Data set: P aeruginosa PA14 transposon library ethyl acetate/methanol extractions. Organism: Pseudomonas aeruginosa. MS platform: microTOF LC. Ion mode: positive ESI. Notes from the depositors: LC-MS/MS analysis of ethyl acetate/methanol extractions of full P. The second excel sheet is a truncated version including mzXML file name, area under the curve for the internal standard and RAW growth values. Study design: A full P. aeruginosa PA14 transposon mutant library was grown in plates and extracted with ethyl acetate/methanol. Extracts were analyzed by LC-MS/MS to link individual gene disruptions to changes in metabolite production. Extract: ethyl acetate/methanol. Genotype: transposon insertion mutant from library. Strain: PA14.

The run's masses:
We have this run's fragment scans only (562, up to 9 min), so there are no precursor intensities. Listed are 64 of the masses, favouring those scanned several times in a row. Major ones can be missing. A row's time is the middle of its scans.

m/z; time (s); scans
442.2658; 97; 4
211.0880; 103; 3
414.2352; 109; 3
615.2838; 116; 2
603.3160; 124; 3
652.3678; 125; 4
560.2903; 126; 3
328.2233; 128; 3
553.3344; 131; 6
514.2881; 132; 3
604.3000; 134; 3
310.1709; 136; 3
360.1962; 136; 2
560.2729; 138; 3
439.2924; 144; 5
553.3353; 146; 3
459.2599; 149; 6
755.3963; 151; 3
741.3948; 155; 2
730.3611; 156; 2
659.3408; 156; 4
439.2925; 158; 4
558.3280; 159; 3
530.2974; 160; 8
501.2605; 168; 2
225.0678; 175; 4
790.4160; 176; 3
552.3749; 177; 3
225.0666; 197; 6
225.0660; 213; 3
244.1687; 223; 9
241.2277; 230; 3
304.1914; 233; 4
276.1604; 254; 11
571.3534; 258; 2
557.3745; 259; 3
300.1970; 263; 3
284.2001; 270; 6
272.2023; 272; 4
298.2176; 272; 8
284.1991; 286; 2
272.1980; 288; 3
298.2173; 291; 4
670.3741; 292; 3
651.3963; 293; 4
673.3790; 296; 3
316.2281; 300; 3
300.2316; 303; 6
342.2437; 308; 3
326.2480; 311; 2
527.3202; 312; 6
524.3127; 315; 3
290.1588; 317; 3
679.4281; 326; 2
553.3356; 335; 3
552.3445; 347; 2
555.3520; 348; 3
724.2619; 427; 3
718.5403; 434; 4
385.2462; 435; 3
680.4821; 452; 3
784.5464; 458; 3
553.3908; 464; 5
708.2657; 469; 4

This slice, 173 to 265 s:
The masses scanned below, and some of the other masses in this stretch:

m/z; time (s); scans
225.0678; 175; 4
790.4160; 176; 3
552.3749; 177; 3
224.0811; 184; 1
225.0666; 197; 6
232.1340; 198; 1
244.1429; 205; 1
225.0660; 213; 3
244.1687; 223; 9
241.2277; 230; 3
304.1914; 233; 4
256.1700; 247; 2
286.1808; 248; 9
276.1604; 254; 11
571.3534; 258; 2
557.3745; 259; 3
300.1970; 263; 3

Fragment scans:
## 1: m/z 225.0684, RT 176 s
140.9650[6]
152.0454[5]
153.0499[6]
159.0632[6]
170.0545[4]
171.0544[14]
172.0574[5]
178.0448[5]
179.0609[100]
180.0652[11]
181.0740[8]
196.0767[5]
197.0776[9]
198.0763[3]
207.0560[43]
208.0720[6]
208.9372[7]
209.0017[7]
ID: Likely phenazine-1-carboxylic acid, O=C(O)c1cccc2nc3ccccc3nc12 (C13H8N2O2, [M+H]+). This scan alone may not settle the call. Estimated probability 0.88.
Assigned peaks:
- m/z 207.0560 C13H7N2O+ (H2O lost)
- m/z 181.0740 C12H9N2+ (CO2 lost)
- m/z 179.0609 C12H7N2+ (CH2O2 lost)
- m/z 171.0544 C10H7N2O+ (C3H2O lost)
Candidates for C13H8N2O2 [M+H]+, with the chance of each:
- 0.88 phenazine-1-carboxylic acid, O=C(O)c1cccc2nc3ccccc3nc12
- 0.12 not listed

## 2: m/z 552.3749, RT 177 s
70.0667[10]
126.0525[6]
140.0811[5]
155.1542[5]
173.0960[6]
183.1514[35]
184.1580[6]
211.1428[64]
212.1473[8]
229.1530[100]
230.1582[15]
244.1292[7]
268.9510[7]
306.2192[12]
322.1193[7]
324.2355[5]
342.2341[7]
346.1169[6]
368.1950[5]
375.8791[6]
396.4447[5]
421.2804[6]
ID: Ion C28H50N5O6+, likely [M+H]+ of C28H49N5O6; structure open. Estimated probability 0.90.
Assigned peaks:
- m/z 368.1950 C16H26N5O5+
- m/z 342.2341 C12H32N5O6+
- m/z 306.2192 C17H28N3O2+
- m/z 244.1292 C10H18N3O4+
- m/z 229.1530 C11H21N2O3+
- m/z 211.1428 C11H19N2O2+
- m/z 173.0960 C12H13O+
- m/z 155.1542 C9H19N2+
- m/z 140.0811 C6H10N3O+
- m/z 70.0667 C4H8N+
Candidates for C28H49N5O6 [M+H]+, with the chance of each:
- 0.17 CC(C)CC(N)C(=O)N1CCCC1C(=O)NC(CC(C)C)C(=O)N1CCCC1C(=O)NC(CC(C)C)C(=O)O
- 0.16 CCC(C)C(N)C(=O)N1CCCC1C(=O)NC(C(=O)N1CCCC1C(=O)NC(C(=O)O)C(C)CC)C(C)CC (in silico)
- 0.67 not listed

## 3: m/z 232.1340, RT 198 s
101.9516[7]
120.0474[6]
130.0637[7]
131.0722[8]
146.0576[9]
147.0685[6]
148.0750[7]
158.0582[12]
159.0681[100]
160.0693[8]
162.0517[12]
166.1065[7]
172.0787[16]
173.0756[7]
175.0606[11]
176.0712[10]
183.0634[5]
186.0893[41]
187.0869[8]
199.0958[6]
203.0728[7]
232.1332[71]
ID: Tentatively 1-hydroxy-2-pentylquinolin-4-one, CCCCCc1cc(=O)c2ccccc2n1O (C14H17NO2, [M+H]+). Estimated probability 0.55.
Assigned peaks:
- m/z 232.1332 precursor
- m/z 186.0893 C12H12NO+ (C2H6O lost)
- m/z 176.0712 C10H10NO2+ (C4H8 lost)
- m/z 158.0582 C10H8NO+ (C4H10O lost)
- m/z 148.0750 C9H10NO+ (C5H8O lost)
- m/z 130.0637 C9H8N+
Candidates for C14H17NO2 [M+H]+, with the chance of each:
- 0.55 1-hydroxy-2-pentylquinolin-4-one, CCCCCc1cc(=O)c2ccccc2n1O
- 0.45 not listed

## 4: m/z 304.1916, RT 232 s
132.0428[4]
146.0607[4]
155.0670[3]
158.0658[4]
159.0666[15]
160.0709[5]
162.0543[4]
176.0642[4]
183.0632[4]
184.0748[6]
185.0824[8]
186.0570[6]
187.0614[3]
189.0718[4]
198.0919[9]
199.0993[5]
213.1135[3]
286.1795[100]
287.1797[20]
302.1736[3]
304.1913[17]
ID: Tentative composition C18H26NO3+. Estimated probability 0.61.
Assigned peaks:
- m/z 304.1913 precursor
- m/z 286.1795 C18H24NO2+ (H2O lost)

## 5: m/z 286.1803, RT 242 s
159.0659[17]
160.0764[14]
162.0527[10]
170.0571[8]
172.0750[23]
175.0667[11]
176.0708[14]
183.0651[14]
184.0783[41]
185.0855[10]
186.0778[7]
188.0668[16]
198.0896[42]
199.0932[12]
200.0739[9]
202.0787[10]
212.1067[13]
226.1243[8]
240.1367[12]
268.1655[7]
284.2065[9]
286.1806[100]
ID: Tentatively 1-hydroxy-2-(non-1-en-1-yl)quinolin-4-one, CCCCCCCC=Cc1cc(=O)c2ccccc2n1O (C18H23NO2, [M+H]+). Estimated probability 0.55. Likely class: Quinolines and derivatives.
Assigned peaks:
- m/z 286.1806 precursor
- m/z 240.1367 C16H18NO+ (C2H6O lost)
- m/z 226.1243 C15H16NO+ (C3H8O lost)
- m/z 212.1067 C14H14NO+ (C4H10O lost)
- m/z 198.0896 C13H12NO+ (C5H12O lost)
- m/z 176.0708 C10H10NO2+
- m/z 172.0750 C11H10NO+
- m/z 160.0764 C10H10NO+
Candidates for C18H23NO2 [M+H]+, with the chance of each:
- 0.55 1-hydroxy-2-(non-1-en-1-yl)quinolin-4-one, CCCCCCCC=Cc1cc(=O)c2ccccc2n1O
- 0.17 CCCCCC=CCc1c(C)c(O)c2ccccc2[n+]1[O-]
- 0.28 not listed

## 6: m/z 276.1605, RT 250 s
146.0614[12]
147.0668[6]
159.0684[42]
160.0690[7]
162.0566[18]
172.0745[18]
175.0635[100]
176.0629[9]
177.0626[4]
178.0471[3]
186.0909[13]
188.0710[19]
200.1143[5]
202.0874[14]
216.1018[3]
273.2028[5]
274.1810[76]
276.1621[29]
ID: Ion C16H22NO3+, likely [M+H]+ of C16H21NO3; structure open. Estimated probability 0.86. Likely class: Quinolines and derivatives.
Assigned peaks:
- m/z 276.1621 precursor
- m/z 202.0874 C12H12NO2+ (C4H10O lost)
- m/z 188.0710 C11H10NO2+ (C5H12O lost)
- m/z 186.0909 C12H12NO+ (C4H10O2 lost)
- m/z 172.0745 C11H10NO+
- m/z 162.0566 C9H8NO2+
- m/z 146.0614 C9H8NO+
Candidates, with the chance of each:
- 0.14 2-heptyl-1,3-dihydroxyquinolin-4-one, CCCCCCCc1c(O)c(=O)c2ccccc2n1O as [M+H]+
- 0.11 1-hydroxy-2-(7-hydroxyheptyl)quinolin-1-ium-4-ol, OCCCCCCCc1cc(O)c2ccccc2[n+]1O as [M+H]+
- 0.11 3-hydroxy-2-(7-hydroxyheptyl)-1H-quinolin-4-one, OCCCCCCCc1nc2ccccc2c(O)c1O as [M+H]+ (in silico)
- 0.64 not listed

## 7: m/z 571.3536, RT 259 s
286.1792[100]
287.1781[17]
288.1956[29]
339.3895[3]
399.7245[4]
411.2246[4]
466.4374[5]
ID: Ion C36H47N2O4+, likely [2M+H]+ of C18H23NO2; structure open. Another ion of the same compound would help confirm this. Estimated probability 0.75.
Assigned peaks:
- m/z 411.2246 C24H31N2O4+
- m/z 288.1956 C18H26NO2+
- m/z 286.1792 C18H24NO2+

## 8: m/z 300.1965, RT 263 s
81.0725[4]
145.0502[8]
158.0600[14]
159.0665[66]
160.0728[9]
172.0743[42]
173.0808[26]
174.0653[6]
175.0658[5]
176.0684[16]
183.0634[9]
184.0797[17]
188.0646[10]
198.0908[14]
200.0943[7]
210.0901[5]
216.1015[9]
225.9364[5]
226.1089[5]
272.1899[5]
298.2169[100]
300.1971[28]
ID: Ion C19H26NO2+, likely [M+H]+ of C19H25NO2; structure open.

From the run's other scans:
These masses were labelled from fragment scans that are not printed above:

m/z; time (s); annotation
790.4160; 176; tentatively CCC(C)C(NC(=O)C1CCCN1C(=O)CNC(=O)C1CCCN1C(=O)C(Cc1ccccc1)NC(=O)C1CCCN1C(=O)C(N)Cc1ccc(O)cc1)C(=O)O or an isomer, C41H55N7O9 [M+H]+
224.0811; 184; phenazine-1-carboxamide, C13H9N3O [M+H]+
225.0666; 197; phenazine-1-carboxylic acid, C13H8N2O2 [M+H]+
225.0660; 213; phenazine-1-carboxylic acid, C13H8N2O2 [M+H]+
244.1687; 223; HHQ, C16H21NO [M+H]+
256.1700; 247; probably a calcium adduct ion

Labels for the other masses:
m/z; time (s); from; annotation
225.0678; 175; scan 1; likely phenazine-1-carboxylic acid, C13H8N2O2 [M+H]+
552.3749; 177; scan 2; probably C28H49N5O6 [M+H]+
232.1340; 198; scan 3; tentatively 1-hydroxy-2-pentylquinolin-4-one, C14H17NO2 [M+H]+
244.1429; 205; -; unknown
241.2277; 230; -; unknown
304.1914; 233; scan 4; tentatively C18H26NO3+
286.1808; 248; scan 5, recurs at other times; tentatively 1-hydroxy-2-(non-1-en-1-yl)quinolin-4-one, C18H23NO2 [M+H]+ (perhaps background, or a peak's tail)
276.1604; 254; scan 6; probably C16H21NO3 [M+H]+
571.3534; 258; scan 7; probably C18H23NO2 [2M+H]+
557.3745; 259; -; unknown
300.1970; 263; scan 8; probably C19H25NO2 [M+H]+